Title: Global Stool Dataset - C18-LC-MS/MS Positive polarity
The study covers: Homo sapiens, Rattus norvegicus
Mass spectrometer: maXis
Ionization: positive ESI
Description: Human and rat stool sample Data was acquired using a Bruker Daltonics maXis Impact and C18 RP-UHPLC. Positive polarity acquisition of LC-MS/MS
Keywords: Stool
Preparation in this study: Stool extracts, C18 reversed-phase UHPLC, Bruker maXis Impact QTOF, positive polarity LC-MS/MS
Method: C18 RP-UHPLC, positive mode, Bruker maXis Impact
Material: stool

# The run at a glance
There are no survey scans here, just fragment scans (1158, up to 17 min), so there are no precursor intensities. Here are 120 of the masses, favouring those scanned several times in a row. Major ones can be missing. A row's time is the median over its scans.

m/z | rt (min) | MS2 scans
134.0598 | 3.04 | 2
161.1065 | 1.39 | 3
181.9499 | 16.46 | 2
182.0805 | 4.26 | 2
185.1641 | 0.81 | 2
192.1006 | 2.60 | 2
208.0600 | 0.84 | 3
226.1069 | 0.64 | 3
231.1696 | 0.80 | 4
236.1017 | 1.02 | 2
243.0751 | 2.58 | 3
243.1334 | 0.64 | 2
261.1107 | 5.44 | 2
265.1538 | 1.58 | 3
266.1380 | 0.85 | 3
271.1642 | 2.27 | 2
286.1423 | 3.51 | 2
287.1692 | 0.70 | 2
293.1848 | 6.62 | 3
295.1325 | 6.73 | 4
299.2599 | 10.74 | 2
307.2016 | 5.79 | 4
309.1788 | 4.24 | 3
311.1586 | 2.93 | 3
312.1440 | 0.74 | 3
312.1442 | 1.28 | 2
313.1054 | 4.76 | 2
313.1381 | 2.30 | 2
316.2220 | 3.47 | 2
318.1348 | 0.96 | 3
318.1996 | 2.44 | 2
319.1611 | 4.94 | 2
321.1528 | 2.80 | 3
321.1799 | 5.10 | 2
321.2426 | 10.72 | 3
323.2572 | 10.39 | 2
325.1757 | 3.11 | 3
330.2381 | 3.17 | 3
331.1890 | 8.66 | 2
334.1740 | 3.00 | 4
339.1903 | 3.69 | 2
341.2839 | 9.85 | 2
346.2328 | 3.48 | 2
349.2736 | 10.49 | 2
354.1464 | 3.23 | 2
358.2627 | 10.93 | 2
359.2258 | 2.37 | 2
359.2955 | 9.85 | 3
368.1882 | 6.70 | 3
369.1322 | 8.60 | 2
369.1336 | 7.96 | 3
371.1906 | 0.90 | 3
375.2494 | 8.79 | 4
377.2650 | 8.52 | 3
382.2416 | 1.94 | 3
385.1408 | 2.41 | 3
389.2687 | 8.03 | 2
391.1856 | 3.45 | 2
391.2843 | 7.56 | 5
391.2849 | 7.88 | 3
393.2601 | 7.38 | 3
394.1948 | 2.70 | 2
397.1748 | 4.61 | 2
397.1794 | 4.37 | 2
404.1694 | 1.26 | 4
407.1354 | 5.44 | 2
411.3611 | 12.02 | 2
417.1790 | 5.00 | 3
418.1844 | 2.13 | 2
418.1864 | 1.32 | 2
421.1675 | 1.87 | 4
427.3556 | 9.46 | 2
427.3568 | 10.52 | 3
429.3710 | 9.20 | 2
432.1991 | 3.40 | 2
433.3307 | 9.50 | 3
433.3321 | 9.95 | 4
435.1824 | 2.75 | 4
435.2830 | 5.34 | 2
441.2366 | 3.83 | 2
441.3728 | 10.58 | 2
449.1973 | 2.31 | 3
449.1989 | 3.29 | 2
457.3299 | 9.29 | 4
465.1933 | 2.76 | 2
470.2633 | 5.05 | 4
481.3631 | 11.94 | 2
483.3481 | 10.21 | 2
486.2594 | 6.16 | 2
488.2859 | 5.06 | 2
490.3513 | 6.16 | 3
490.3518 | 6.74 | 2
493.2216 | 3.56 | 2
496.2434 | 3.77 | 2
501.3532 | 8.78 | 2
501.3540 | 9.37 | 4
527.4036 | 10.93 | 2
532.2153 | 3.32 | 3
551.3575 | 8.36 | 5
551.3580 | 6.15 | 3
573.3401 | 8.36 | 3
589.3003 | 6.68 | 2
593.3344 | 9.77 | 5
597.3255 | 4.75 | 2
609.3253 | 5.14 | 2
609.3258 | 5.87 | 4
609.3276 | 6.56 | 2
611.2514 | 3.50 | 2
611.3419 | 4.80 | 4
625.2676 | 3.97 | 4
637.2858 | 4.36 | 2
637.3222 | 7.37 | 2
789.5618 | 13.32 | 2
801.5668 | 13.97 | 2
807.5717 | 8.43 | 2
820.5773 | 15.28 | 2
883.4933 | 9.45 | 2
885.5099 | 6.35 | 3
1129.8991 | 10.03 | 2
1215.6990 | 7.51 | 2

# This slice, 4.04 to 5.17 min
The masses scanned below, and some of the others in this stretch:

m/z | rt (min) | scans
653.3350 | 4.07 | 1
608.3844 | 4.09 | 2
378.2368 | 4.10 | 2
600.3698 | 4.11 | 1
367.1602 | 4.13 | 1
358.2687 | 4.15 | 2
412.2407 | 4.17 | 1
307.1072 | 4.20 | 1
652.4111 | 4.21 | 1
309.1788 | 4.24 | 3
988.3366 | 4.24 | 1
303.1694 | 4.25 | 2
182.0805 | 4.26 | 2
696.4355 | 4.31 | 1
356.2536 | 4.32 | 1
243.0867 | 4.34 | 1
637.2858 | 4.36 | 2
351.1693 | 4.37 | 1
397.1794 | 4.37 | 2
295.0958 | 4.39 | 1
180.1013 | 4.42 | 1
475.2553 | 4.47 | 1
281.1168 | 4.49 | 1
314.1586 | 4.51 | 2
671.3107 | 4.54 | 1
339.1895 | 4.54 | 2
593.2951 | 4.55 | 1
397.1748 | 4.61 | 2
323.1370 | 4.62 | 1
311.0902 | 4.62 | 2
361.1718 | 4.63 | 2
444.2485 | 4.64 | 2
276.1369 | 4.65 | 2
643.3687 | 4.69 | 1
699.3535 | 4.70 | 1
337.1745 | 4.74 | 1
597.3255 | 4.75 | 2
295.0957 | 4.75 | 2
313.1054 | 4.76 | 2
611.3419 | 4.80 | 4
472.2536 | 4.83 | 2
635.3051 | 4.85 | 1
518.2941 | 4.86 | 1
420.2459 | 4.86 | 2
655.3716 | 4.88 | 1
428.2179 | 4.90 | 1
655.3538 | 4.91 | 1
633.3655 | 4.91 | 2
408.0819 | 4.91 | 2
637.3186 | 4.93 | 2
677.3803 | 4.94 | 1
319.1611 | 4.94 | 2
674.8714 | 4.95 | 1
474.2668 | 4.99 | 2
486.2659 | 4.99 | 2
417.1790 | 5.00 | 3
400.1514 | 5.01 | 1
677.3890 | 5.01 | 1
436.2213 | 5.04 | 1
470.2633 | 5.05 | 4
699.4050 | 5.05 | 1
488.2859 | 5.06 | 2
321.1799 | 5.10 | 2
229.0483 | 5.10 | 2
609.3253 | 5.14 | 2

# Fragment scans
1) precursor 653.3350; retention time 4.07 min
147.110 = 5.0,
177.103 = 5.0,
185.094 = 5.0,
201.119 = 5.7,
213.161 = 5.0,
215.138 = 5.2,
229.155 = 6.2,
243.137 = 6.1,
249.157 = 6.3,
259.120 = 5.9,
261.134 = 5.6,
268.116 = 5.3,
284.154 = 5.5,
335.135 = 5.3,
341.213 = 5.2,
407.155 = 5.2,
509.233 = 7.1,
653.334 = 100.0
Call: Best formula C36H41FN8O3 as [M+H]+; not identified further.
Annotated peaks: 268.116 C9H14N7O3+; 284.154 C17H19FN3+; 341.213 C20H26FN4+; 653.334 precursor

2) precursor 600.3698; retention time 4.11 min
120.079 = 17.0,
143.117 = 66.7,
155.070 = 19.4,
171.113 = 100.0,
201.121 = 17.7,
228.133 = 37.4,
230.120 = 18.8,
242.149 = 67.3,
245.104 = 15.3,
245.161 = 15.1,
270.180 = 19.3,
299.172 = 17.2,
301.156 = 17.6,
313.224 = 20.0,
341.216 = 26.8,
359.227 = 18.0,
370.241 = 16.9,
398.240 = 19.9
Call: Likely formula C27H49N7O8 ([M+H]+, ion C27H50N7O8+). This scan alone may not settle the call.
Annotated peaks: 120.079 C8H10N+; 143.117 C7H15N2O+; 155.070 C8H11O3+; 171.113 C8H15N2O2+; 228.133 C10H18N3O3+; 242.149 C11H20N3O3+; 270.180 C13H24N3O3+; 359.227 C16H31N4O5+; 398.240 C18H32N5O5+

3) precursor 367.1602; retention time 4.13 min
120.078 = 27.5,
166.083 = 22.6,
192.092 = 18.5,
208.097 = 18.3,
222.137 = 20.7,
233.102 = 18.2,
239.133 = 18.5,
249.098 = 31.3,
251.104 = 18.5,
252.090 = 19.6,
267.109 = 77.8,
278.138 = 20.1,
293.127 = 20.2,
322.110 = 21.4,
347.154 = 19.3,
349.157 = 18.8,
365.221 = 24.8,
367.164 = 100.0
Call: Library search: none. Formula: undetermined. Mass differences fit HF to 347.154.

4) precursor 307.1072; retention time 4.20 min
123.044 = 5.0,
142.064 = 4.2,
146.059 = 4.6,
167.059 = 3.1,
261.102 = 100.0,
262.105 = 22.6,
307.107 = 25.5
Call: Likely formula C18H14N2O3 ([M+H]+, ion C18H15N2O3+).
Annotated peaks: 123.044 C7H7O2+ (C11H8N2O lost); 142.064 C10H8N+ (C8H7NO3 lost); 146.059 C9H8NO+ (C9H7NO2 lost); 261.102 C17H13N2O+ (CH2O2 lost); 307.107 precursor

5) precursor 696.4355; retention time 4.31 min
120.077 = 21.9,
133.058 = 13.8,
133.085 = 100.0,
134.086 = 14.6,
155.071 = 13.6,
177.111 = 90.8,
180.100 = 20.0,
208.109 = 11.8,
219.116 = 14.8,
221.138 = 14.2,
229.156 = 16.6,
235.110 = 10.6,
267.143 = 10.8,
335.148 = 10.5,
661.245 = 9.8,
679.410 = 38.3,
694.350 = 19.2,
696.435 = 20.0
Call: HO-PEG15-OH, OCCOCCOCCOCCOCCOCCOCCOCCOCCOCCOCCOCCOCCOCCOCCO; C30H62O16, [M+NH4]+. No standard was run. Class: Organooxygen compounds.
Annotated peaks: 133.085 C6H13O3+; 177.111 C8H17O4+; 208.109 C15H14N+; 219.116 C17H15+; 221.138 C10H21O5+; 229.156 C16H21O+; 235.110 C17H15O+; 267.143 C11H23O7+; 335.148 C18H23O6+; 679.410 C30H63O16+ (NH3 lost); 696.435 precursor
Structure candidates for C30H62O16 [M+NH4]+, most likely first: HO-PEG15-OH, OCCOCCOCCOCCOCCOCCOCCOCCOCCOCCOCCOCCOCCOCCOCCO 95%; not listed 5%

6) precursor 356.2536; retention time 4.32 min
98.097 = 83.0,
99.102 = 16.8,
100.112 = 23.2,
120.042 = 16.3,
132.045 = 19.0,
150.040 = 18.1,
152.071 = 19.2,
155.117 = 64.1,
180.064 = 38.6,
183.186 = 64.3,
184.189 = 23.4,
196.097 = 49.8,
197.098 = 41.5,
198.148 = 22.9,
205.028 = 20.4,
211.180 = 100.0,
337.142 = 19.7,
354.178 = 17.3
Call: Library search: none. Formula: undetermined. Small ions: 152.071 C8H10NO2+, 100.112 C6H14N+.

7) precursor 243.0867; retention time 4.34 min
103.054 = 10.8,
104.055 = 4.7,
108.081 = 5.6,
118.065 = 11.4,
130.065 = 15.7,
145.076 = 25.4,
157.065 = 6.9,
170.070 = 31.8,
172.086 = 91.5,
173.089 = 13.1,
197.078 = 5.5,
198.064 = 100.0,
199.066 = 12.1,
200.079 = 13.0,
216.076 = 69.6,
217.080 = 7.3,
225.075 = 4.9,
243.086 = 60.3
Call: lumichrome, C12H10N4O2, [M+H]+, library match (level 2). SMILES c1c(C)c(C)cc2nc3c(=O)[nH]c(=O)[nH]c3nc12 A positional isomer or stereoisomer could give the same spectrum. (Organoheterocyclic compounds / Pteridines and derivatives).
Annotated peaks: 103.054 C8H7+ (C4H4N4O2 lost); 118.065 C8H8N+ (C4H3N3O2 lost); 130.065 C9H8N+ (C3H3N3O2 lost); 145.076 C9H9N2+ (C3H2N2O2 lost); 170.070 C10H8N3+ (C2H3NO2 lost); 172.086 C10H10N3+ (C2HNO2 lost); 198.064 C11H8N3O+ (CH3NO lost); 216.076 C11H10N3O2+ (HCN lost); 243.086 precursor

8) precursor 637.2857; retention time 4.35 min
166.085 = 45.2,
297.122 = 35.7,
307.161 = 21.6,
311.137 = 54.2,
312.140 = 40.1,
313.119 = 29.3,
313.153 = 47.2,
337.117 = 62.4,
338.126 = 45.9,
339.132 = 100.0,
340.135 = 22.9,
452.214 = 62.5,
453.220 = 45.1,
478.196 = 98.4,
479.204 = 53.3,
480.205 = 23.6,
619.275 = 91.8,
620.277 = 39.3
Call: Likely formula C33H40N4O9 ([M+H]+, ion C33H41N4O9+).
Annotated peaks: 166.085 C9H12NO2+; 297.122 C17H17N2O3+; 307.161 C11H23N4O6+; 311.137 C18H19N2O3+; 312.140 C10H22N3O8+; 313.153 C18H21N2O3+; 337.117 C19H17N2O4+; 338.126 C22H16N3O+; 339.132 C19H19N2O4+; 453.220 C22H33N2O8+ (C11H8N2O lost); 619.275 C33H39N4O8+ (H2O lost)
Structure candidates for C33H40N4O9 [M+H]+, most likely first: CC1=C(CCC(=O)O)C(=Cc2[nH]c(CC3NC(=O)C(C(O)CO)=C3C)c(C)c2CCC(=O)O)N=C1C=C1NC(=O)C(C)=C1CCO (in silico) 6%; Cc1c(C=O)[nH]c(Cc2[nH]c3c(c2C)C(=O)C(C(=O)O)C3c2[nH]c(CC3NC(=O)C(CO)C3C)c(C)c2CCC(=O)O)c1CCO (in silico) 4%; not listed 90%

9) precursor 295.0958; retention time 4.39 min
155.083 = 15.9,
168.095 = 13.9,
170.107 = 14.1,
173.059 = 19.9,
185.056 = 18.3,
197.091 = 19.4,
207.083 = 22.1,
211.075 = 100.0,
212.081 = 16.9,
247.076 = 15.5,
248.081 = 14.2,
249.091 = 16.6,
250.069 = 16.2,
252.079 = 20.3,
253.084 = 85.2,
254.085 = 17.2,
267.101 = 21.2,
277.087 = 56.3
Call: Composition C18H15O4+; not identified further.
Annotated peaks: 173.059 C11H9O2+ (C7H6O2 lost); 211.075 C14H11O2+ (C4H4O2 lost); 247.076 C17H11O2+ (CH4O2 lost); 249.091 C17H13O2+ (CH2O2 lost); 253.084 C16H13O3+ (C2H2O lost); 267.101 C17H15O3+ (CO lost); 277.087 C18H13O3+ (H2O lost)

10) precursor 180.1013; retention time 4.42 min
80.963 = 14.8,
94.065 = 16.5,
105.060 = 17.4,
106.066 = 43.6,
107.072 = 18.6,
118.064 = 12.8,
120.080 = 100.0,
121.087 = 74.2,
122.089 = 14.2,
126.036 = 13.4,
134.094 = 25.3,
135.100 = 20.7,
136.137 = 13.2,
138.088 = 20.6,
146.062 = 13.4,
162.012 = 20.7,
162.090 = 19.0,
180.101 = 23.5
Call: Likely formula C10H13NO2 ([M+H]+, ion C10H14NO2+).
Annotated peaks: 94.065 C6H8N+ (C4H6O2 lost); 106.066 C7H8N+ (C3H6O2 lost); 118.064 C8H8N+ (C2H6O2 lost); 120.080 C8H10N+ (C2H4O2 lost); 162.090 C10H12NO+ (H2O lost); 180.101 precursor

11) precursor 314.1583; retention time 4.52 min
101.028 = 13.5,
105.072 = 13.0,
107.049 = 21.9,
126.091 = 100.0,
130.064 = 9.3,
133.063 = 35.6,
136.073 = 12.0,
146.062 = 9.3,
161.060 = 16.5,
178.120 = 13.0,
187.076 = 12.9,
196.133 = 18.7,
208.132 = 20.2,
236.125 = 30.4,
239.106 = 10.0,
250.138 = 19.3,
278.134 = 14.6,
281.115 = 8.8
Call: Best ion formula, uncertain: C15H24NO6+.
Annotated peaks: 107.049 C7H7O+; 126.091 C7H12NO+ (C8H12O5 lost); 130.064 C9H8N+; 133.063 C9H9O+ (C6H15NO5 lost); 161.060 C10H9O2+; 196.133 C11H18NO2+ (C4H6O4 lost); 208.132 C12H18NO2+ (C3H6O4 lost)

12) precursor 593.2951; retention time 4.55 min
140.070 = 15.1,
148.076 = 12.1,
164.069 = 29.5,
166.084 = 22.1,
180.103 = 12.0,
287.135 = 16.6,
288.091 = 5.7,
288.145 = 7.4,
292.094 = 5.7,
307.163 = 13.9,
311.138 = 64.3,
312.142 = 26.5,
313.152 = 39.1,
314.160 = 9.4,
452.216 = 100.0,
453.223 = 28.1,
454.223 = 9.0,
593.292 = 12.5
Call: Likely formula C32H40N4O7 ([M+H]+, ion C32H41N4O7+). Class: Tetrapyrroles and derivatives.
Annotated peaks: 140.070 C7H10NO2+; 148.076 C9H10NO+; 164.069 C9H10NO2+; 288.145 C13H22NO6+; 307.163 C16H23N2O4+; 311.138 C18H19N2O3+; 314.160 C15H24NO6+; 452.216 C25H30N3O5+ (C7H11NO2 lost); 453.223 C27H33O6+ (C5H8N4O lost); 593.292 precursor

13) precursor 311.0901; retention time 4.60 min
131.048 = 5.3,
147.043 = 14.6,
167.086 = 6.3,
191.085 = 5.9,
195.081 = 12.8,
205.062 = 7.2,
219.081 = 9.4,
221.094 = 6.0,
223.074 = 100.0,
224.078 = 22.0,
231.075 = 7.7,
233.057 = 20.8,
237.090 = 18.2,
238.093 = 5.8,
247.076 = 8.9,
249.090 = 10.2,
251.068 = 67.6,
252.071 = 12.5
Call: Composition C18H15O5+; not identified further.
Annotated peaks: 131.048 C9H7O+ (C9H8O4 lost); 147.043 C9H7O2+ (C9H8O3 lost); 191.085 C15H11+ (C3H4O5 lost); 221.094 C16H13O+ (C2H2O4 lost); 223.074 C15H11O2+ (C3H4O3 lost); 233.057 C16H9O2+ (C2H6O3 lost); 237.090 C16H13O2+ (C2H2O3 lost); 247.076 C17H11O2+ (CH2O2 + H2O lost); 249.090 C17H13O2+ (CH2O3 lost); 251.068 C16H11O3+ (C2H4O2 lost)

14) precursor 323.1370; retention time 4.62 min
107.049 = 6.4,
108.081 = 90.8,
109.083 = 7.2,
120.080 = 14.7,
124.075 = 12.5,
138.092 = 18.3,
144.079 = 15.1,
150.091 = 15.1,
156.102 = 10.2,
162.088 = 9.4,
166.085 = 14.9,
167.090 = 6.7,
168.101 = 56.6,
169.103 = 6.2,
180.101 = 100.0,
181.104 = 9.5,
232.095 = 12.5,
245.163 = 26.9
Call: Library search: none. Formula: undetermined. Small ions: 138.092 C8H12NO+, 120.080 C8H10N+, 108.081 C7H10N+, 107.049 C7H7O+.

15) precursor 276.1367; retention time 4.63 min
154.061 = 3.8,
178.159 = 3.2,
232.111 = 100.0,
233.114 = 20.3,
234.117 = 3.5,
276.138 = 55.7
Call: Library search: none. Formula candidates: C19H18NO+, score 0.85; C11H22N3O3S+, score 0.15. Top candidate: [M+H]+ of C19H17NO.

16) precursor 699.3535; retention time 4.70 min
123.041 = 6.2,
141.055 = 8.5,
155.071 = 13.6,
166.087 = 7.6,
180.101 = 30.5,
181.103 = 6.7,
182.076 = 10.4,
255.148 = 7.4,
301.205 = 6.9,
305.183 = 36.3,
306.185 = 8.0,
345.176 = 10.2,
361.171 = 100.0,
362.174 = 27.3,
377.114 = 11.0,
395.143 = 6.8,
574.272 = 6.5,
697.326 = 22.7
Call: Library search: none. Formula: undetermined.

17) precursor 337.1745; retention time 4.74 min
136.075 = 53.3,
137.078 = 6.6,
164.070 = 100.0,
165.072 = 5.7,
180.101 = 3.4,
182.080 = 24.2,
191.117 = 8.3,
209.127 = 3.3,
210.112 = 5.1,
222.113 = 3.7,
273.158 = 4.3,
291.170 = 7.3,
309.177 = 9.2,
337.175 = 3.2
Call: Composition C17H25N2O5+; not identified further.
Annotated peaks: 136.075 C8H10NO+; 164.070 C9H10NO2+ (C8H15NO3 lost); 182.080 C9H12NO3+ (C8H13NO2 lost); 191.117 C11H15N2O+ (C6H10O4 lost); 210.112 C11H16NO3+ (C6H9NO2 lost); 273.158 C16H21N2O2+ (CH2O2 + H2O lost); 291.170 C16H23N2O3+ (CH2O2 lost); 309.177 C16H25N2O4+ (CO lost)

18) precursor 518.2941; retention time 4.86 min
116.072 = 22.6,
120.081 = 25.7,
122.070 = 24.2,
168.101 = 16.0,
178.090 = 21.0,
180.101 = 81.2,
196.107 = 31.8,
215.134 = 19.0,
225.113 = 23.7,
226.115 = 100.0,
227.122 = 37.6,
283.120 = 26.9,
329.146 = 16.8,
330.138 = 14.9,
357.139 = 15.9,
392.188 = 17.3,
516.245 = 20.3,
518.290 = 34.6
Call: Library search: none. Formula: undetermined. Small ions: 120.081 C8H10N+.

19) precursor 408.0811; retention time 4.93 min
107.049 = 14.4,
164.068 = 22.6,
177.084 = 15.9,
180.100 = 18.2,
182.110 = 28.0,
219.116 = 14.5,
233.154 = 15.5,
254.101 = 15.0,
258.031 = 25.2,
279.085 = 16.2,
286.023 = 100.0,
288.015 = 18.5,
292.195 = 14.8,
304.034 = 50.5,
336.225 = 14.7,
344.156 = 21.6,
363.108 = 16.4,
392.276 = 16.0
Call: Likely formula C19H18ClNO7 ([M+H]+, ion C19H19ClNO7+). Class: Benzene and substituted derivatives. This scan alone may not settle the call.
Annotated peaks: 107.049 C7H7O+; 180.100 C10H14NO2+; 219.116 C17H15+ (C2H4ClNO7 lost); 254.101 C12H16NO5+ (C7H3ClO2 lost); 258.031 C14H9ClNO2+ (C5H10O5 lost); 279.085 C14H15O6+ (C5H4ClNO lost); 304.034 C15H11ClNO4+ (C4H8O3 lost)
Structure candidates for C19H18ClNO7 [M+H]+, most likely first: CCOC(=O)c1c(COCC(=O)O)nc(C)c(C(=O)O)c1-c1ccccc1Cl 36%; not listed 64%

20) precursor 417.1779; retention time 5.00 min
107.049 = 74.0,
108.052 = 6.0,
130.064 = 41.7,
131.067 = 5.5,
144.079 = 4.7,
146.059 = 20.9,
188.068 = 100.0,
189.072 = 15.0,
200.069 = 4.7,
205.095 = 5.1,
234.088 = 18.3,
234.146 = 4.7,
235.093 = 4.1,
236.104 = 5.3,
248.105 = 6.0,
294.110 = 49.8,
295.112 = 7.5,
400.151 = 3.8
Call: Likely formula C25H24N2O4 ([M+H]+, ion C25H25N2O4+).
Annotated peaks: 107.049 C7H7O+; 130.064 C9H8N+; 144.079 C10H10N+; 146.059 C9H8NO+; 188.068 C11H10NO2+; 200.069 C12H10NO2+; 205.095 C11H13N2O2+; 236.104 C16H14NO+ (C9H11NO3 lost); 248.105 C17H14NO+ (C8H11NO3 lost); 294.110 C18H16NO3+ (C7H9NO lost)

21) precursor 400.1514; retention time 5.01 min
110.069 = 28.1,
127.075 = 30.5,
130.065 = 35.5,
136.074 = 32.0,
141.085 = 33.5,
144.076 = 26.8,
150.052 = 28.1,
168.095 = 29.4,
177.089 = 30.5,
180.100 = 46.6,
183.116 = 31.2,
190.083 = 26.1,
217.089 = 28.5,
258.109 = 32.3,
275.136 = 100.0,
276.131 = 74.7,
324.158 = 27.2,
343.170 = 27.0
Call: Comes out with scan 20, and together they fit one molecule, C25H24N2O4, as [M+H]+ there and [M+H-NH3]+ here. So this ion is probably C25H22NO4+.

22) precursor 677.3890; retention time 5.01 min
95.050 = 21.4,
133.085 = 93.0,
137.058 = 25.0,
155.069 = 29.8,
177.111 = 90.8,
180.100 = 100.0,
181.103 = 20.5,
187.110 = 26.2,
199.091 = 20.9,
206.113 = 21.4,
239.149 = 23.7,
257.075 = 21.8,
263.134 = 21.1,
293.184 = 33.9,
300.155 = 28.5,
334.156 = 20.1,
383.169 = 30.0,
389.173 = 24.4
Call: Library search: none. Formula: undetermined. Small ions: 95.050 C6H7O+.

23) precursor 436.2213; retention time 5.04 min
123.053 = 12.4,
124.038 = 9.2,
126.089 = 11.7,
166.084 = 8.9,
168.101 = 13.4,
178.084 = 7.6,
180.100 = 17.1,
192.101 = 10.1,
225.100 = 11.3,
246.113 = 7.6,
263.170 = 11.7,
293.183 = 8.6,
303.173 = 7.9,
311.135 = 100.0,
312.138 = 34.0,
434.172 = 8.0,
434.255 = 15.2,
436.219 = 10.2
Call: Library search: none. Formula candidates: C25H30N3O4+, score 0.23.

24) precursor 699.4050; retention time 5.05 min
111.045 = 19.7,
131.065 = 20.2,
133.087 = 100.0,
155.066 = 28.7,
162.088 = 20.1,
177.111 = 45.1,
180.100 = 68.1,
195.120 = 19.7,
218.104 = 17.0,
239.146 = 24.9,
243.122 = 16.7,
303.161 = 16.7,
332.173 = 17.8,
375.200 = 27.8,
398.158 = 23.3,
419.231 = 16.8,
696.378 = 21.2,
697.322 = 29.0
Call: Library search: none. Formula candidates: C42H53F2N4O3+, score 0.29. Small ions: 111.045 C6H7O2+.

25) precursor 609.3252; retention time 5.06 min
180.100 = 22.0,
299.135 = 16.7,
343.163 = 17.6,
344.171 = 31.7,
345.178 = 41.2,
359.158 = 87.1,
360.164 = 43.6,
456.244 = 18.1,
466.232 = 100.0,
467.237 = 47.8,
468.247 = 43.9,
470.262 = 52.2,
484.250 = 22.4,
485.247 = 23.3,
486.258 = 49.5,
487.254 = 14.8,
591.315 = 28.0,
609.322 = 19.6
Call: Likely formula C33H44N4O7 ([M+H]+, ion C33H45N4O7+). Class: Tetrapyrroles and derivatives.
Annotated peaks: 180.100 C10H14NO2+; 299.135 C12H19N4O5+; 343.163 C19H23N2O4+; 344.171 C16H26NO7+; 345.178 C19H25N2O4+; 359.158 C19H23N2O5+; 456.244 C25H34N3O5+ (C8H11NO2 lost); 466.232 C26H32N3O5+ (C7H13NO2 lost); 468.247 C26H34N3O5+ (C7H11NO2 lost); 470.262 C26H36N3O5+ (C7H9NO2 lost); 484.250 C31H34NO4+; 591.315 C33H43N4O6+ (H2O lost); 609.322 precursor

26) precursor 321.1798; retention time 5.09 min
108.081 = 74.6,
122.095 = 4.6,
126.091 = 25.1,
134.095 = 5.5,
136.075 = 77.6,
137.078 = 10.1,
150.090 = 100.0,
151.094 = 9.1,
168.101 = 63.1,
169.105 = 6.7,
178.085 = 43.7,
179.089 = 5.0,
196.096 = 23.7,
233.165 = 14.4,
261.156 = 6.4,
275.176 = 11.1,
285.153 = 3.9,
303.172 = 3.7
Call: Likely formula C17H24N2O4 ([M+H]+, ion C17H25N2O4+).
Annotated peaks: 108.081 C7H10N+; 122.095 C8H12N+ (C9H13NO4 lost); 126.091 C7H12NO+ (C10H13NO3 lost); 134.095 C9H12N+ (C8H13NO4 lost); 136.075 C8H10NO+ (C9H15NO3 lost); 150.090 C9H12NO+ (C8H13NO3 lost); 168.101 C9H14NO2+ (C8H11NO2 lost); 178.085 C10H12NO2+ (C7H13NO2 lost); 196.096 C10H14NO3+ (C7H11NO lost); 233.165 C14H21N2O+ (C3H4O3 lost); 275.176 C16H23N2O2+ (CH2O2 lost)

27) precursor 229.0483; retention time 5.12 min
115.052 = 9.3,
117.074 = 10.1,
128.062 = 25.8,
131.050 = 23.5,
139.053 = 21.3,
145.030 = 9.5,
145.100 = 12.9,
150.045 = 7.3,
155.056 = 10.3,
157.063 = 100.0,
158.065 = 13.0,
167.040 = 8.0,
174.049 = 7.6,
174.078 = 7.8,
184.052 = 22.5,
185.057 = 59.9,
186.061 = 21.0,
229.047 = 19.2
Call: Composition C13H9O4+; not identified further.
Annotated peaks: 139.053 C11H7+ (C2H2O4 lost); 157.063 C11H9O+ (C2O3 lost); 229.047 precursor
Structure candidates for C13H8O4 [M+H]+, most likely first: Urolithin, O=c1oc2cc(O)ccc2c2ccc(O)cc12 26%; 4-methylpyrano[2,3-f]chromene-2,10-dione, Cc1cc(=O)oc2c1ccc1occc(=O)c12 9%; not listed 65%

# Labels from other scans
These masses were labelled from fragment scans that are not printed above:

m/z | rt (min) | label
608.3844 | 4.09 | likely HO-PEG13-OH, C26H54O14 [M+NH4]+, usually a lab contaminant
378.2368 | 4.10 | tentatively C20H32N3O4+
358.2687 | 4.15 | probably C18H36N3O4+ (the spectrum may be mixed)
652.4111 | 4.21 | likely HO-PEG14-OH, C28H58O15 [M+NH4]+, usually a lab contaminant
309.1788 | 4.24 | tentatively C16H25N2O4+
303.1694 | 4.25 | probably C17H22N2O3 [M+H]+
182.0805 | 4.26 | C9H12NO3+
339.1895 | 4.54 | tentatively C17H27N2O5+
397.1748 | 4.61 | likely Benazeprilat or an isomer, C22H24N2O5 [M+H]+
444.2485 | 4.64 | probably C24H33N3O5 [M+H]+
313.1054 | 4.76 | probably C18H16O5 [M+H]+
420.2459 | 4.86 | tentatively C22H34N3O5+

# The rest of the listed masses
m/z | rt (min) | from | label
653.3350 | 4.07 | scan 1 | probably C36H41FN8O3 [M+H]+
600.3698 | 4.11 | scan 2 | probably C27H49N7O8 [M+H]+
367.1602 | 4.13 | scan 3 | not assigned
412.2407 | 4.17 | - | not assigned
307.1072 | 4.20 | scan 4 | probably C18H14N2O3 [M+H]+
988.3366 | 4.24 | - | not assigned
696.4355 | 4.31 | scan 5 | HO-PEG15-OH, C30H62O16 [M+NH4]+, usually a lab contaminant
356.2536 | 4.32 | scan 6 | not assigned
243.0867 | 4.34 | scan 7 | putatively lumichrome, C12H10N4O2 [M+H]+
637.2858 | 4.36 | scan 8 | probably C33H40N4O9 [M+H]+
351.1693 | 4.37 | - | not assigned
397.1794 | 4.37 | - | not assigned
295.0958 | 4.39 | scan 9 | C18H15O4+
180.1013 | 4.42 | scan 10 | probably C10H13NO2 [M+H]+
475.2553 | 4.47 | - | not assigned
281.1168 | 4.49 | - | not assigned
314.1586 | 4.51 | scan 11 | tentatively C15H24NO6+
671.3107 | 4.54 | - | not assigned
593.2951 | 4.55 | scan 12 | probably C32H40N4O7 [M+H]+
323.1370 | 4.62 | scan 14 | not assigned
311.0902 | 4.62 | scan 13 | C18H15O5+
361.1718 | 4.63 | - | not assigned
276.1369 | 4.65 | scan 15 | not assigned
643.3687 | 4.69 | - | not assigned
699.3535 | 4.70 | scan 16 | not assigned
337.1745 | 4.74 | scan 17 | C17H25N2O5+
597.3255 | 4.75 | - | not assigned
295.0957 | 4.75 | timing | probably [M+H-H2O]+ of the molecule that gives 313.1054 (C18H16O5)
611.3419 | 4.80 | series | likely an ethoxylated polymer, in a series with steps of C2H4O
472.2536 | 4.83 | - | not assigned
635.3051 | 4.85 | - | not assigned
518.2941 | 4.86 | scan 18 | not assigned
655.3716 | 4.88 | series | likely an ethoxylated polymer, in a series with steps of C2H4O
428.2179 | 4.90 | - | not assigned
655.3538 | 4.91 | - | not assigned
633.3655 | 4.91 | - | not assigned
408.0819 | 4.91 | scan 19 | probably C19H18ClNO7 [M+H]+
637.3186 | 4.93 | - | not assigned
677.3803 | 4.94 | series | likely an ethoxylated polymer, in a series with steps of C2H4O
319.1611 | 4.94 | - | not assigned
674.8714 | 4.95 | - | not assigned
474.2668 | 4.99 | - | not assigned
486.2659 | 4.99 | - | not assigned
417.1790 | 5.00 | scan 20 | probably C25H24N2O4 [M+H]+
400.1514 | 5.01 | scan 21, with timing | probably [M+H-NH3]+ of the molecule that gives 417.1790 (C25H24N2O4)
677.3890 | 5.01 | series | likely an ethoxylated polymer, in a series with steps of C2H4O
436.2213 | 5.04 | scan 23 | not assigned
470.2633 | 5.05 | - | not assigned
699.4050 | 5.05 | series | likely an ethoxylated polymer, in a series with steps of C2H4O
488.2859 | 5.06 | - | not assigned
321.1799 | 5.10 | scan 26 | probably C17H24N2O4 [M+H]+
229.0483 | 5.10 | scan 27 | C13H9O4+
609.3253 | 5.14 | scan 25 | probably C33H44N4O7 [M+H]+

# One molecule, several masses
- At 4.76 min, 2 masses probably come from one molecule, C18H16O5: 313.1054 [M+H]+ and 295.0957 [M+H-H2O]+.
- At 5.00 min, 2 masses probably come from one molecule, C25H24N2O4: 417.1790 [M+H]+ and 400.1514 [M+H-NH3]+.